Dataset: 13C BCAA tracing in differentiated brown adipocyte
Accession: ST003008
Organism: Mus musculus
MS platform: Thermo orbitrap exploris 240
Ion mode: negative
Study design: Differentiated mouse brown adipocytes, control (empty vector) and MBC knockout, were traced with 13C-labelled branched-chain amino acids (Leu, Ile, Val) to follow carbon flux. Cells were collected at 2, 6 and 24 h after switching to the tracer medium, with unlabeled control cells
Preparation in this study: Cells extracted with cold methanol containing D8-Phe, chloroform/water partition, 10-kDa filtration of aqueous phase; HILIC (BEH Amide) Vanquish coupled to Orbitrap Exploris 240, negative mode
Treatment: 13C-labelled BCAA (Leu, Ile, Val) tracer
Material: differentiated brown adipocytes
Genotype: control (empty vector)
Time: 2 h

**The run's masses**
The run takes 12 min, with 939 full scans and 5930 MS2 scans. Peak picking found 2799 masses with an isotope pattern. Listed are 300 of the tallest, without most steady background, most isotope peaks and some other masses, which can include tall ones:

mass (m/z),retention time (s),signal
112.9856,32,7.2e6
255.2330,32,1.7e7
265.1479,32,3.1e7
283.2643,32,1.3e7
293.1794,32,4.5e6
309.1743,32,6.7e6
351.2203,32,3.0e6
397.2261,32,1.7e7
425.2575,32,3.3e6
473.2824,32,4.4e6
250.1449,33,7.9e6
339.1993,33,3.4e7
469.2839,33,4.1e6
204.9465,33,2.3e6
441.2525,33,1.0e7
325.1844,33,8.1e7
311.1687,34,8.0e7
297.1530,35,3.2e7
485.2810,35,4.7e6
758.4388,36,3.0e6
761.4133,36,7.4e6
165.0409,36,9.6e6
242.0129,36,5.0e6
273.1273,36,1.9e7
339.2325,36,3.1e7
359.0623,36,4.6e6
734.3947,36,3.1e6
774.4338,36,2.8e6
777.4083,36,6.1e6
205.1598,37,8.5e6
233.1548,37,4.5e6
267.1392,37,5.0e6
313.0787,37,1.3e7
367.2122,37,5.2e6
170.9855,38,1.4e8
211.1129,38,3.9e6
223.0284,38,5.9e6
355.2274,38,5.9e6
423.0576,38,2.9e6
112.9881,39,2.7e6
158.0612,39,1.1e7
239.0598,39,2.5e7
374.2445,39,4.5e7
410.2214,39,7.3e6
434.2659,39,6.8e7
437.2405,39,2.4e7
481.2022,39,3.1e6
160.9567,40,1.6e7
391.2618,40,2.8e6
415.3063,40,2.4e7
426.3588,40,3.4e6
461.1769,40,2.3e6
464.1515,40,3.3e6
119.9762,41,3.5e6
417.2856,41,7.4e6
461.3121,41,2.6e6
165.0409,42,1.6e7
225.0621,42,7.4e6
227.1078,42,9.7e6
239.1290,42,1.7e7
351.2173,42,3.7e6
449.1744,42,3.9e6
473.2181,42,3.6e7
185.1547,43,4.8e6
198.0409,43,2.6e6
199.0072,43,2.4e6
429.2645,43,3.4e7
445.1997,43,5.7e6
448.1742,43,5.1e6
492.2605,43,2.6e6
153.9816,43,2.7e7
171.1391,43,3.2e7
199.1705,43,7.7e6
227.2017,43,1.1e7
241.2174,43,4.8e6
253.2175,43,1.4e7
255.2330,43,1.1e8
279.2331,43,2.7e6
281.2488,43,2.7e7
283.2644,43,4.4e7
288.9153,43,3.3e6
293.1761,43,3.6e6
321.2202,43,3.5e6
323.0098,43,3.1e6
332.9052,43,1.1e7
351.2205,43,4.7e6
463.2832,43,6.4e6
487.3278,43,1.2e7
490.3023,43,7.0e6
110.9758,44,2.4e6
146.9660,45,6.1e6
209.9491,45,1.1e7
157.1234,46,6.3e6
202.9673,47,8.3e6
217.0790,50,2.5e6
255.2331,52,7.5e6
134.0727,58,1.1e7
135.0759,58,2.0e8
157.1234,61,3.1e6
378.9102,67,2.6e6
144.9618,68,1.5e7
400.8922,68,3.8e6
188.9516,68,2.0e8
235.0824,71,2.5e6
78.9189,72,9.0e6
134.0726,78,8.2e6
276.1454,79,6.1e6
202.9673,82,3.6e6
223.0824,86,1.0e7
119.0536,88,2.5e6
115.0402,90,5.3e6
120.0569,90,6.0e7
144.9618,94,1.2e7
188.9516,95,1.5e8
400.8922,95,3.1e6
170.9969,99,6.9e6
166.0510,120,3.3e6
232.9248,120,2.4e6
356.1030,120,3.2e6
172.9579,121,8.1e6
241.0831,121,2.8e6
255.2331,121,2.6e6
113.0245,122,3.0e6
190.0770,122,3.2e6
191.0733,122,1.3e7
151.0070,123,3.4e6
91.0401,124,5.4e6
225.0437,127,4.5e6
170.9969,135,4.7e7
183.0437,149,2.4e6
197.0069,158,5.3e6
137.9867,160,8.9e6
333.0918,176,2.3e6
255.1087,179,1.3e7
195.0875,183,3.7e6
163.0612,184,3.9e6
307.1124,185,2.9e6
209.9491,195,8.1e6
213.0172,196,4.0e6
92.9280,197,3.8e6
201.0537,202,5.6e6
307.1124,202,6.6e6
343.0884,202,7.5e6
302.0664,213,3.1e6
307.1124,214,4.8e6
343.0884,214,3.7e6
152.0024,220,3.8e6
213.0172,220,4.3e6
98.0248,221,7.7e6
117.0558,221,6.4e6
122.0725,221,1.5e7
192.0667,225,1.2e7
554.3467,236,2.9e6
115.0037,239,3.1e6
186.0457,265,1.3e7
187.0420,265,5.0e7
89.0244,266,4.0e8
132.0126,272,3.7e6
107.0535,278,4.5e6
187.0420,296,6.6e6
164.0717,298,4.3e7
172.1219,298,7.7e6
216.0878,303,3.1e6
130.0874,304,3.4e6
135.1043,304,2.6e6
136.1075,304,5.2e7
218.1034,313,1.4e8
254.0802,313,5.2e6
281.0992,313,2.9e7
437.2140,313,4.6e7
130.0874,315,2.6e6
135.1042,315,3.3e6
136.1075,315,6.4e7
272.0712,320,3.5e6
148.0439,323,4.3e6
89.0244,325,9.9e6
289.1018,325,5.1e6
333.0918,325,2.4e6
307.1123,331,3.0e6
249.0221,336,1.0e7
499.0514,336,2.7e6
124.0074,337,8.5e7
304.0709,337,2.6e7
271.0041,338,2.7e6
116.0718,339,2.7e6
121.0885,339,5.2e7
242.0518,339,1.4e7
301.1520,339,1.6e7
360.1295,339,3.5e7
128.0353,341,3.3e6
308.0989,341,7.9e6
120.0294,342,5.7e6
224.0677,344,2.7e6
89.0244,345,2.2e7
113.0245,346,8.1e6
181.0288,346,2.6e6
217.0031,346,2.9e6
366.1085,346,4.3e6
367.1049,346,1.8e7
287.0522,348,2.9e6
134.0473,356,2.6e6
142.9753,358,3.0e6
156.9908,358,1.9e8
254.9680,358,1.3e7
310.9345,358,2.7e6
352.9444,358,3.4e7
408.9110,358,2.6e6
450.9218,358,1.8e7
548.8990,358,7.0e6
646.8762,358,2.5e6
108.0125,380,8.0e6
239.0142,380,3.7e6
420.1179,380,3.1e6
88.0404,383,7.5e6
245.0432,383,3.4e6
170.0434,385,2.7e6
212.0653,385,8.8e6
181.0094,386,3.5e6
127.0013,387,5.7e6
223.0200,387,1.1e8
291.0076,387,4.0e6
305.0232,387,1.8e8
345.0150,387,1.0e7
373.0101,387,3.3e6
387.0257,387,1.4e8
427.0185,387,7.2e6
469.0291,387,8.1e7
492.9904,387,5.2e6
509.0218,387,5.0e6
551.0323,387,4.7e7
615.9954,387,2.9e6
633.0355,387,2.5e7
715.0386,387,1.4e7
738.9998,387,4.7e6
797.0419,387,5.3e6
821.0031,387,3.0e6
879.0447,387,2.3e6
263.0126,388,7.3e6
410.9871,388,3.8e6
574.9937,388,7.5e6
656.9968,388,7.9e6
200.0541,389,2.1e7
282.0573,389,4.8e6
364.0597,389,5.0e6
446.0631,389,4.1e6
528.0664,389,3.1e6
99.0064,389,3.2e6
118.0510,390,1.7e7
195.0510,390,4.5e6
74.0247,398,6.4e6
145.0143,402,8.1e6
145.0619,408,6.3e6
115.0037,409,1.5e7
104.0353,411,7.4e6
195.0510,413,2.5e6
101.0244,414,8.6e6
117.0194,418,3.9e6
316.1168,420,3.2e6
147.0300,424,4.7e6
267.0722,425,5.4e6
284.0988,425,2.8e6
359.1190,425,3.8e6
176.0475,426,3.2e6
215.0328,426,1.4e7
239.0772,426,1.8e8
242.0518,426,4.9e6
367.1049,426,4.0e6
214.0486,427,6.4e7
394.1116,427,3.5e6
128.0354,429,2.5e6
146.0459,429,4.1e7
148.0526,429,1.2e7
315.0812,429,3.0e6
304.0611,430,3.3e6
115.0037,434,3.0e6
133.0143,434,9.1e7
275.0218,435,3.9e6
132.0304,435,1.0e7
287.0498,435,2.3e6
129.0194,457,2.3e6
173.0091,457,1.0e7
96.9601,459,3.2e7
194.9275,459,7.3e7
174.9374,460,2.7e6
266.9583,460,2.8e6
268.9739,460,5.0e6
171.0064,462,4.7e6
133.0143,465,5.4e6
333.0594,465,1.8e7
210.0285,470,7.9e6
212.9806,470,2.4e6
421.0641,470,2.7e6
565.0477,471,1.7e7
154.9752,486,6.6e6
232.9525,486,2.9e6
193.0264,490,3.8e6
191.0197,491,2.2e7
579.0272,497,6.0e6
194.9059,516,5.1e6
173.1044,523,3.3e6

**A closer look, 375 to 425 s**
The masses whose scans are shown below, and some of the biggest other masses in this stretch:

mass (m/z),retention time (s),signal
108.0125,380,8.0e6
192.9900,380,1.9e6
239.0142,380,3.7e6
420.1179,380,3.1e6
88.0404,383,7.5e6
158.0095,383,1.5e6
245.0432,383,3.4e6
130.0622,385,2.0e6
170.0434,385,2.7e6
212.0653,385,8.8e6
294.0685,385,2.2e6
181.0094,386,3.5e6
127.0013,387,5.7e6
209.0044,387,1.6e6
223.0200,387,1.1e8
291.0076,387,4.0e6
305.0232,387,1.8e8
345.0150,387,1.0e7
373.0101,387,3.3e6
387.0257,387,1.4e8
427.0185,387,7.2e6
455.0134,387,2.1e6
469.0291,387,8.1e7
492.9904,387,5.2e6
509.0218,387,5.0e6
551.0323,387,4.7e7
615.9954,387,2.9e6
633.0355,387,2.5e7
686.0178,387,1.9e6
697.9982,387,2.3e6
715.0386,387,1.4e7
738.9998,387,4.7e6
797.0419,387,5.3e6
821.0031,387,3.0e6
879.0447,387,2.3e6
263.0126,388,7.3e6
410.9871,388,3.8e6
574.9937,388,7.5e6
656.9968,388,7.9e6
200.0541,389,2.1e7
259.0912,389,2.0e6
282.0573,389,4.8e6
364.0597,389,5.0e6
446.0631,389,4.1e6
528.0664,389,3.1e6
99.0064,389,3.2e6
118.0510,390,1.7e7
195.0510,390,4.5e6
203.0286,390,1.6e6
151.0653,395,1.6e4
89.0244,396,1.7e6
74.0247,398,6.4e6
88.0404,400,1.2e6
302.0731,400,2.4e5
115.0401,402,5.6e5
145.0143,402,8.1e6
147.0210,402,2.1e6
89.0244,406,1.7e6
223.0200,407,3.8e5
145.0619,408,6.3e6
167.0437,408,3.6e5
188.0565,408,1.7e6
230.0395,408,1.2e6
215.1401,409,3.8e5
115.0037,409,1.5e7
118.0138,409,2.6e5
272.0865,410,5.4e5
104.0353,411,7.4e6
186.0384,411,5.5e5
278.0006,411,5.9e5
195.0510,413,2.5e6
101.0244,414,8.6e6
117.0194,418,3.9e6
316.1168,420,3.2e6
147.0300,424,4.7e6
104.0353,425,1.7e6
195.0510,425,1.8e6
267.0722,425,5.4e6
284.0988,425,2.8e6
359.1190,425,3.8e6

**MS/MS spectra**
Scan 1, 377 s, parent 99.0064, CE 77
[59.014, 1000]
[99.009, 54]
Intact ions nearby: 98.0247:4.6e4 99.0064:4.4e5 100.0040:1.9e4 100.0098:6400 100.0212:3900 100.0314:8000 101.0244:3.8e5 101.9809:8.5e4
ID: C4H3O3-; most likely C4H4O3 as [M-H]-. No structure assigned.

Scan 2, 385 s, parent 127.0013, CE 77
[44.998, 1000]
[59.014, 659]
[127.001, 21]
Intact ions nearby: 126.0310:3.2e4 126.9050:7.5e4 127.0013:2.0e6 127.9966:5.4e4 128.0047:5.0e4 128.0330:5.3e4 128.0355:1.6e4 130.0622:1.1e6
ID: Probably not a sample metabolite as such: salt cluster ion, C3H4O4Na-.

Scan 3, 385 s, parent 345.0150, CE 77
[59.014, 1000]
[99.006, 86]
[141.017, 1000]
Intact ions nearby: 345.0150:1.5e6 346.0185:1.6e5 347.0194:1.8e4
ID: Probably not a sample metabolite as such: salt cluster ion, C8H13O9Na4-.

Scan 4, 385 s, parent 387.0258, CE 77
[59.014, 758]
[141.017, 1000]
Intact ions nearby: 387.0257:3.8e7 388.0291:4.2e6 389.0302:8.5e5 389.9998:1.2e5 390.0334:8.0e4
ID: Probably not a sample metabolite as such: salt cluster ion, C10H15O10Na4-.

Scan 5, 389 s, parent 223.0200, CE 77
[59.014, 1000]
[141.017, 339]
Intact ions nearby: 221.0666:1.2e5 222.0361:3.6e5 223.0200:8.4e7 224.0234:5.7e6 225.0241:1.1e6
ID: Probably not a sample metabolite as such: salt cluster ion, C6H9O6Na2-.

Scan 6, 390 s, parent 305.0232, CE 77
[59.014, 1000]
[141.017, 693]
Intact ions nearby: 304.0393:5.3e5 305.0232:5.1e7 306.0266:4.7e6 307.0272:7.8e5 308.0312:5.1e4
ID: Probably not a sample metabolite as such: salt cluster ion, C8H12O8Na3-.

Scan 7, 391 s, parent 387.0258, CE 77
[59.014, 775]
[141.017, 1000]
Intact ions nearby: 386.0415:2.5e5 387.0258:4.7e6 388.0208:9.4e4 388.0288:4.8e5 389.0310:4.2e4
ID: Probably not a sample metabolite as such: salt cluster ion, C10H15O10Na4-.

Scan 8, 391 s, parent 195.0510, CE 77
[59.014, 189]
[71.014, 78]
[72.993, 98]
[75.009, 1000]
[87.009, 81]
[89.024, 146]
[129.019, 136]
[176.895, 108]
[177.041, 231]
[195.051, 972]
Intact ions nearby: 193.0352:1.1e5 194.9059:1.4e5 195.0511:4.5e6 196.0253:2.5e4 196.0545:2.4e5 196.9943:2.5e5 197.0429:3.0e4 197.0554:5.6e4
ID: [M-H]- of C6H12O7. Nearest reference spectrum Gluconic acid, O=C(O)C(O)C(O)C(O)C(O)CO; the fit is partial, so an isomer is as likely.
Fragment ions:
- 59.014 C2H3O2-
- 71.014 C3H3O2-
- 72.993 C2HO3-
- 75.009 C2H3O3-
- 87.009 C3H3O3-
- 89.024 C3H5O3-
- 129.019 C5H5O4-
- 177.041 C6H9O6-
- 195.051 precursor

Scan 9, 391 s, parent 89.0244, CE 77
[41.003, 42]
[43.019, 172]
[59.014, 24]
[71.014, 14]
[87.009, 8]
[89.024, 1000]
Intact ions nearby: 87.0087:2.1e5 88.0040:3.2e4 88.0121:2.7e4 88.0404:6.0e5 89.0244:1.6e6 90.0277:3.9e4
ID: Ion formula C3H5O3-; adduct and structure open.
Fragment ions:
- 41.003 C2HO-
- 43.019 C2H3O-
- 59.014 C2H3O2-
- 71.014 C3H3O2-
- 89.024 precursor

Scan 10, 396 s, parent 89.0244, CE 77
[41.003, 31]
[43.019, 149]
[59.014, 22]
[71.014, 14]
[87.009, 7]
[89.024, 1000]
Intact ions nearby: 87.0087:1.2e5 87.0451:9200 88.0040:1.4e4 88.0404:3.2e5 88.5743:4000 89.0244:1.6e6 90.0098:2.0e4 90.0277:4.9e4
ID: Ion formula C3H5O3-; adduct and structure open.
Fragment ions:
- 41.003 C2HO-
- 43.019 C2H3O-
- 59.014 C2H3O2-
- 71.014 C3H3O2-
- 89.024 precursor

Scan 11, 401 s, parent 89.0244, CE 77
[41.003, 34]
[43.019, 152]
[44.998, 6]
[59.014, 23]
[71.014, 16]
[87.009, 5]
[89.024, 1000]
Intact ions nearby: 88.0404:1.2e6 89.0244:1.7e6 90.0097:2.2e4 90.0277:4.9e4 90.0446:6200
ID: Ion formula C3H5O3-; adduct and structure open.
Fragment ions:
- 41.003 C2HO-
- 43.019 C2H3O-
- 44.998 CHO2-
- 59.014 C2H3O2-
- 71.014 C3H3O2-
- 89.024 precursor

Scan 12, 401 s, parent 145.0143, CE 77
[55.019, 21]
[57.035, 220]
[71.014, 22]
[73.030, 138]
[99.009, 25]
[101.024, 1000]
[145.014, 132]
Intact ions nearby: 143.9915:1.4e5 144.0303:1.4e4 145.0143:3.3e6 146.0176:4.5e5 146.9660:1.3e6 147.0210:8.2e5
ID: Ion formula C5H5O5-; adduct and structure open.
Fragment ions:
- 57.035 C3H5O-
- 73.030 C3H5O2-
- 101.024 C4H5O3-
- 145.014 precursor

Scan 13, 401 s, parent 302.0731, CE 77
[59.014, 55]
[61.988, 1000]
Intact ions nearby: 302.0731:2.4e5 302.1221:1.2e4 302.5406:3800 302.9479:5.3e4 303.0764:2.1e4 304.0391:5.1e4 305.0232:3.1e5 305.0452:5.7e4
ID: The ion is best explained as C8H16NO11-.
Fragment ions:
- 59.014 C2H3O2-

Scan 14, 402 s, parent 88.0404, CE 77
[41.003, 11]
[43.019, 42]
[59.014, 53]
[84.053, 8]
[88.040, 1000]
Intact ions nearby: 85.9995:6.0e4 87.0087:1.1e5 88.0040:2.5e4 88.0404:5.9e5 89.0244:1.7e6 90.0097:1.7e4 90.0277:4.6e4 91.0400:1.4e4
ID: C3H6NO2-; most likely C3H7NO2 as [M-H]-. No structure assigned.
Fragment ions:
- 41.003 C2HO-
- 43.019 C2H3O-
- 59.014 C2H3O2-
- 88.040 precursor
Ranked candidates for C3H7NO2 [M-H]-:
- Alanine, CC(N)C(=O)O, p=0.36
- beta-Alanine, NCCC(=O)O, p=0.09
- Lactamide, CC(O)C(N)=O, p=0.07
- Sarcosine, CNCC(=O)O, p=0.03
- not listed, p=0.45

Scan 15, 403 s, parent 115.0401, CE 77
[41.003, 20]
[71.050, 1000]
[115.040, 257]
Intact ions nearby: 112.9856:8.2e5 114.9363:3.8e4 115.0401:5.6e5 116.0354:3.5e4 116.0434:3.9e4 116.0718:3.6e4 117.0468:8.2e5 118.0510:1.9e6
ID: C5H7O3-; most likely C5H8O3 as [M-H]-. No structure assigned.
Fragment ions:
- 71.050 C4H7O-
- 115.040 precursor
Ranked candidates for C5H8O3 [M-H]-:
- 3-Oxopentanoic acid, CCC(=O)CC(=O)O, p=0.29
- 5-oxopentanoate, O=CCCCC(=O)O, p=0.07
- 4-hydroxypent-2-enoic acid, CC(O)C=CC(=O)O, p=0.06
- not listed, p=0.58

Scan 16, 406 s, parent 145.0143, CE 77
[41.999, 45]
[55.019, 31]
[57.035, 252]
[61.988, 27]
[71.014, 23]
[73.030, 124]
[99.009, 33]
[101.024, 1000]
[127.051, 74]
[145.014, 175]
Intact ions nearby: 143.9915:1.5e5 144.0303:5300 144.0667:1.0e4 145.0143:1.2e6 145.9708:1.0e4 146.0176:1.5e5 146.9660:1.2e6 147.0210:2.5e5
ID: Ion formula C5H5O5-; adduct and structure open.
Fragment ions:
- 57.035 C3H5O-
- 73.030 C3H5O2-
- 101.024 C4H5O3-
- 145.014 precursor

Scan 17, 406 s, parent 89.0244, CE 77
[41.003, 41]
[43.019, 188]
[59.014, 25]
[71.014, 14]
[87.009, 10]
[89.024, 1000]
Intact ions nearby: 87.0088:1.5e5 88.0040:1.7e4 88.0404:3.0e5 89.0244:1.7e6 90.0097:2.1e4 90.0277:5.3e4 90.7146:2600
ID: Ion formula C3H5O3-; adduct and structure open.
Fragment ions:
- 41.003 C2HO-
- 43.019 C2H3O-
- 59.014 C2H3O2-
- 71.014 C3H3O2-
- 89.024 precursor

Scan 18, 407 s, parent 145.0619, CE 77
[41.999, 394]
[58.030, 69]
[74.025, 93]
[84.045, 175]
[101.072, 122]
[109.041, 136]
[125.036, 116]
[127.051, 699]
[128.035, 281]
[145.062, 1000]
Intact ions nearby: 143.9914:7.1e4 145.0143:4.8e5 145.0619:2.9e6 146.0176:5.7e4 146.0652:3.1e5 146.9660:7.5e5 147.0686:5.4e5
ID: Glutamine, C5H10N2O3, [M-H]-, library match (level 2). SMILES N=C(O)CCC(N)C(=O)O The isomer Ala-gly (CC(N)C(=O)NCC(=O)O) fits about as well. Class: Organic acids and derivatives / Carboxylic acids and derivatives.
Fragment ions:
- 58.030 C2H4NO-
- 74.025 C2H4NO2-
- 84.045 C4H6NO-
- 101.072 C4H9N2O-
- 109.041 C5H5N2O-
- 127.051 C5H7N2O2-
- 128.035 C5H6NO3-
- 145.062 precursor

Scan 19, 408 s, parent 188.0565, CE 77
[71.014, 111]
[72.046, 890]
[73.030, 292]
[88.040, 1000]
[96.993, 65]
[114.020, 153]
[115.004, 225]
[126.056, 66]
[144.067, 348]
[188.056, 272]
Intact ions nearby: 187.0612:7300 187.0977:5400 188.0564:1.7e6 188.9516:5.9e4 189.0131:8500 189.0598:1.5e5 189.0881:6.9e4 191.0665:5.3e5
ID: Ion formula C7H10NO5-; adduct and structure open. Likely class: Carboxylic acids and derivatives.
Fragment ions:
- 71.014 C3H3O2-
- 72.046 C3H6NO-
- 73.030 C3H5O2-
- 88.040 C3H6NO2-
- 96.993 C4HO3-
- 114.020 C4H4NO3-
- 115.004 C4H3O4-
- 126.056 C6H8NO2-
- 144.067 C6H10NO3-
- 188.056 precursor

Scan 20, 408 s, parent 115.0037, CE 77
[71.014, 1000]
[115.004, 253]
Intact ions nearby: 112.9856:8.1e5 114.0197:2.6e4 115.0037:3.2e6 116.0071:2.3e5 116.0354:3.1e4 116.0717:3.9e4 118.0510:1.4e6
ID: Ion formula C4H3O4-; adduct and structure open.
Fragment ions:
- 71.014 C3H3O2-
- 115.004 precursor

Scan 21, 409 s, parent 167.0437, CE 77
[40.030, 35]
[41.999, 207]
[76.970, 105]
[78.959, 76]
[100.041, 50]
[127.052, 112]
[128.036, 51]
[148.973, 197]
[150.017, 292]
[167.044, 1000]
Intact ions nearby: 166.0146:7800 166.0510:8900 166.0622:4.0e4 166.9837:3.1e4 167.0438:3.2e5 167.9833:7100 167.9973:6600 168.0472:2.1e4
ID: Elutes with scan 18, and together they fit one molecule, C5H10N2O3, as [M-H]- there and [M+Na-2H]- here. That would make the ion C5H8N2NaO3-.
Fragment ions:
- 41.999 CNO-
- 100.041 C4H6NO2-
- 127.052 C5H7N2O2-
- 128.036 C5H6NO3-
- 150.017 C5H5NNaO3-
- 167.044 precursor

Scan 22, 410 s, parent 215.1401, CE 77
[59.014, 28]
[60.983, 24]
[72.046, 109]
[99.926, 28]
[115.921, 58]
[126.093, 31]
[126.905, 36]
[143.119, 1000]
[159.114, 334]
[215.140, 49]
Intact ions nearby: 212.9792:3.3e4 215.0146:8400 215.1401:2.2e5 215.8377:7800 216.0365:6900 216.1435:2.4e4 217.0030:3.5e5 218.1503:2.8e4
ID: C10H19N2O3-; most likely C10H20N2O3 as [M-H]-. No structure assigned.
Fragment ions:
- 72.046 C3H6NO-
- 143.119 C7H15N2O-
- 159.114 C7H15N2O2-
- 215.140 precursor

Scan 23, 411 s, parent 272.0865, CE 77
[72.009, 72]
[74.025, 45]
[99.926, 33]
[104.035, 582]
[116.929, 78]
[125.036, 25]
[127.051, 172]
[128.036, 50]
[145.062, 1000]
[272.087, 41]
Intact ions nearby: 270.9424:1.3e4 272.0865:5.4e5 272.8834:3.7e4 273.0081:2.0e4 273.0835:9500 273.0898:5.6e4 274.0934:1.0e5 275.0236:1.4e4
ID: Fragments with one fitting formula: 145.062 C5H9N2O3-, 128.036 C5H6NO3-, 127.051 C5H7N2O2-, 104.035 C3H6NO3-, 72.009 C2H2NO2-. Formula: undetermined. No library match.

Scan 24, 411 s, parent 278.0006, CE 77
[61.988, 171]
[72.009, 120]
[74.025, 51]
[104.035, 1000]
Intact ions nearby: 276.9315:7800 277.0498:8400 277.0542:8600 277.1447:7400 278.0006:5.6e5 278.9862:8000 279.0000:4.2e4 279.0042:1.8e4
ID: Candidate ion formulas, none certain: C7H9N3O5PS-, score 0.74. If C7H9N3O5PS-: fragment formulas: 74.025 C2H4NO2-, 72.009 C2H2NO2-. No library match.

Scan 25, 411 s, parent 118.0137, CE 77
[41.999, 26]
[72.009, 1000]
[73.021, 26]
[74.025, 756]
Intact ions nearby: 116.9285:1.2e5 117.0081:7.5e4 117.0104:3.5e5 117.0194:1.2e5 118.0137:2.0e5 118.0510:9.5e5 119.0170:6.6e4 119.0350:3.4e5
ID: Mass differences fit CO2 to 74.025, CH2O2 to 72.009. Fragments with one fitting formula: 74.025 C2H4NO2-, 72.009 C2H2NO2-. Possible markers: 74.025 (glycinate). Formula: undetermined. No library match. The spectrum may be mixed.

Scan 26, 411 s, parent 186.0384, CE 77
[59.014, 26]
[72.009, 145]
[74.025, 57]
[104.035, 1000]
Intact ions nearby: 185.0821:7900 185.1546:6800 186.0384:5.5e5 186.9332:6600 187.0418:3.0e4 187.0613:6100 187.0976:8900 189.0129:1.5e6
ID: [M-H+HCOONa]- of C4H9NO3, probably threonine, CC(O)C(N)C(=O)O. This ion alone may not settle the call.
Fragment ions:
- 72.009 C2H2NO2-
- 74.025 C2H4NO2- glycinate
- 104.035 C3H6NO3-

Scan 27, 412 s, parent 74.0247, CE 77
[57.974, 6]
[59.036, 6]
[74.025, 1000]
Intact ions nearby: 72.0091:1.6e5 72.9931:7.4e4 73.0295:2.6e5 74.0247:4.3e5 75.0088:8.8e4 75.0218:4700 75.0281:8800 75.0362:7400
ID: Ion formula C2H4NO2-; adduct and structure open. A better scan would help confirm this.

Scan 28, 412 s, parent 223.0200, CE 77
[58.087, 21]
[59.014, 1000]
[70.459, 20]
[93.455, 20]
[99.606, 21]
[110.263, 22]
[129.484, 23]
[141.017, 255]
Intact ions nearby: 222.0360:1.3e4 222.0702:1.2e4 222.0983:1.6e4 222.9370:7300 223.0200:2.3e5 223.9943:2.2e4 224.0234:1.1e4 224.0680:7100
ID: Probably not a sample metabolite as such: salt cluster ion, C6H9O6Na2-. A better scan would help confirm this.

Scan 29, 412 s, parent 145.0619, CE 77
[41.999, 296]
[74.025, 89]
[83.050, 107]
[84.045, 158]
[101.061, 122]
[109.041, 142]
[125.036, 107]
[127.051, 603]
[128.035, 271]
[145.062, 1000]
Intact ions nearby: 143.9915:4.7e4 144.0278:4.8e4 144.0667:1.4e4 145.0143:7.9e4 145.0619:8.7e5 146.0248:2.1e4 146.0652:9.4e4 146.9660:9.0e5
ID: Ion formula C5H9N2O3-; adduct and structure open. Likely class: Carboxylic acids and derivatives.
Fragment ions:
- 41.999 CNO-
- 74.025 C2H4NO2-
- 84.045 C4H6NO-
- 109.041 C5H5N2O-
- 127.051 C5H7N2O2-
- 128.035 C5H6NO3-
- 145.062 precursor

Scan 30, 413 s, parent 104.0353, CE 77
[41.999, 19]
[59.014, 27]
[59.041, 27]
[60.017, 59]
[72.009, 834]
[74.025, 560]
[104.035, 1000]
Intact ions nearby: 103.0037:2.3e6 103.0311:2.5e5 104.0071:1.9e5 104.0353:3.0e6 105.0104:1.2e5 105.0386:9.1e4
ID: Ion formula C3H6NO3-; adduct and structure open. Likely class: Carboxylic acids and derivatives.
Fragment ions:
- 72.009 C2H2NO2-
- 74.025 C2H4NO2-
- 104.035 precursor

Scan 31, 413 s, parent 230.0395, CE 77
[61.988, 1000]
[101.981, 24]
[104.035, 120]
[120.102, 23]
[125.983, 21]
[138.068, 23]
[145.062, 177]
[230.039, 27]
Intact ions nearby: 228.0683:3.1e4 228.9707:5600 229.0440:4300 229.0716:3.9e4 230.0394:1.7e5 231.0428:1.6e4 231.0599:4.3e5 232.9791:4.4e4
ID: Fragments with one fitting formula: 104.035 C3H6NO3-. Formula: undetermined. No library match.

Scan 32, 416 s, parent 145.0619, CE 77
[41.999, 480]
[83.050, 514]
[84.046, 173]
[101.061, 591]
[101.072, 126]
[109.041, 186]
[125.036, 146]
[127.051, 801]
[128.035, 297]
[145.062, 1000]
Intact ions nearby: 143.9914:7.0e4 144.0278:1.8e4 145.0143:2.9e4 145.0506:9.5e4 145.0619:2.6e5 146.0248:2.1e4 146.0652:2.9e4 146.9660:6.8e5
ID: Ion formula C5H9N2O3-; adduct and structure open.
Fragment ions:
- 41.999 CNO-
- 84.046 C4H6NO-
- 101.072 C4H9N2O-
- 109.041 C5H5N2O-
- 127.051 C5H7N2O2-
- 128.035 C5H6NO3-
- 145.062 precursor

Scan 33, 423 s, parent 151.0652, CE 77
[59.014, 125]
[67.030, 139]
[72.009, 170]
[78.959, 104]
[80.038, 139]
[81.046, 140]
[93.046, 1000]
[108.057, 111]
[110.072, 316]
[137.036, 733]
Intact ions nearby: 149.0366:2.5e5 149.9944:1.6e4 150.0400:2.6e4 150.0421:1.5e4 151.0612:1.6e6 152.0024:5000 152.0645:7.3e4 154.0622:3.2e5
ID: Fragments with one fitting formula: 72.009 C2H2NO2-. Formula: undetermined. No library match. The spectrum may be mixed.

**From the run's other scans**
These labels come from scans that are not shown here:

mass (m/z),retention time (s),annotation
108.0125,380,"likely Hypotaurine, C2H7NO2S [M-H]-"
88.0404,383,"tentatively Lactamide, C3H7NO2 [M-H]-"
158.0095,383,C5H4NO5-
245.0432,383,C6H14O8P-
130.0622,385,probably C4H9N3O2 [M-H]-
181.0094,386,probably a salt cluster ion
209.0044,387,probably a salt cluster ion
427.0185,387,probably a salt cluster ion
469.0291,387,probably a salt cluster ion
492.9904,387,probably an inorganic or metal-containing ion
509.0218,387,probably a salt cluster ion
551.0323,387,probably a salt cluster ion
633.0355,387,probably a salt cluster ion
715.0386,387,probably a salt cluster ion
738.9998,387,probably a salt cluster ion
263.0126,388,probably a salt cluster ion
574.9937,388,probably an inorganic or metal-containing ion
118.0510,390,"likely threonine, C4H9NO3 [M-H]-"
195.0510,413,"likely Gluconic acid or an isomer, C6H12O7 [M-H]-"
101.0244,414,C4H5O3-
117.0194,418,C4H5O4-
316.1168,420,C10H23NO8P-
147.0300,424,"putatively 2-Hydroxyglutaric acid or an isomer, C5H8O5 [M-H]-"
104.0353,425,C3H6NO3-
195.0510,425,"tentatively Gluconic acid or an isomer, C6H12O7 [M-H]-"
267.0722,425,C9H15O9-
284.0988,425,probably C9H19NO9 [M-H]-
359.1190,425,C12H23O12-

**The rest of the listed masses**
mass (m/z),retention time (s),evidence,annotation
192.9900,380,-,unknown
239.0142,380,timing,probably [2M+Na-2H]- of the molecule that gives 108.0125 (likely Hypotaurine)
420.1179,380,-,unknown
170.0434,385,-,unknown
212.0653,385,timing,probably [M-H+CH3COONa]- of the molecule that gives 130.0622 (C4H9N3O2)
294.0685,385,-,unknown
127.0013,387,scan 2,probably a salt cluster ion
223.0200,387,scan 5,probably a salt cluster ion
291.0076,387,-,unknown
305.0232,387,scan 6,probably a salt cluster ion
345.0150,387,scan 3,probably a salt cluster ion
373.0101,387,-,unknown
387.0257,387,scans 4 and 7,probably a salt cluster ion
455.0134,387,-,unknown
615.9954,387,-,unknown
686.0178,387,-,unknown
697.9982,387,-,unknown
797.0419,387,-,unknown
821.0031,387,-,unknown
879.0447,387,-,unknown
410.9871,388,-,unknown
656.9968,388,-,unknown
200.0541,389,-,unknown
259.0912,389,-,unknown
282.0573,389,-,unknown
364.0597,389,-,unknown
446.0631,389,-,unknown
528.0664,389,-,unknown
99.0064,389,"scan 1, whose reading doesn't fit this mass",unknown
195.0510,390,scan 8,"tentatively Gluconic acid or an isomer, C6H12O7 [M-H]-"
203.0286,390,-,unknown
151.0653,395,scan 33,unknown
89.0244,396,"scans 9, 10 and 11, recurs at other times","C3H5O3- (perhaps background, or a peak's tail)"
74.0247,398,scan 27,probably C2H4NO2-
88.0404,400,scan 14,probably C3H7NO2 [M-H]-
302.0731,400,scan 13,C8H16NO11-
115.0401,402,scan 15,probably C5H8O3 [M-H]-
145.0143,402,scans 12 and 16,C5H5O5-
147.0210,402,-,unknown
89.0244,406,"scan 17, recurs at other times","C3H5O3- (perhaps background, or a peak's tail)"
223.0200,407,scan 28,probably a salt cluster ion
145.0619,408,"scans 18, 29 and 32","putatively Glutamine or an isomer, C5H10N2O3 [M-H]-"
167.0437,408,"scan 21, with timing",probably [M+Na-2H]- of the molecule that gives 145.0619 (putatively Glutamine or an isomer)
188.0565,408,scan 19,C7H10NO5-
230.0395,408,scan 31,unknown
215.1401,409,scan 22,probably C10H20N2O3 [M-H]-
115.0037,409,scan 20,C4H3O4-
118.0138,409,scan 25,unknown
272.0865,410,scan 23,unknown
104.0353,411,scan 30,C3H6NO3-
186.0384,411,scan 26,"likely threonine, C4H9NO3 [M-H+HCOONa]-"
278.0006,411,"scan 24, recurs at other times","unknown (perhaps background, or a peak's tail)"

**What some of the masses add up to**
- At 380 s, 2 masses probably come from one molecule, likely Hypotaurine (C2H7NO2S): 108.0125 [M-H]- and 239.0142 [2M+Na-2H]-.
- At 385 s, 2 masses probably come from one molecule, C4H9N3O2: 130.0622 [M-H]- and 212.0653 [M-H+CH3COONa]-.
- At 408 s, 2 masses probably come from one molecule, putatively Glutamine or an isomer (C5H10N2O3): 145.0619 [M-H]- and 167.0437 [M+Na-2H]-.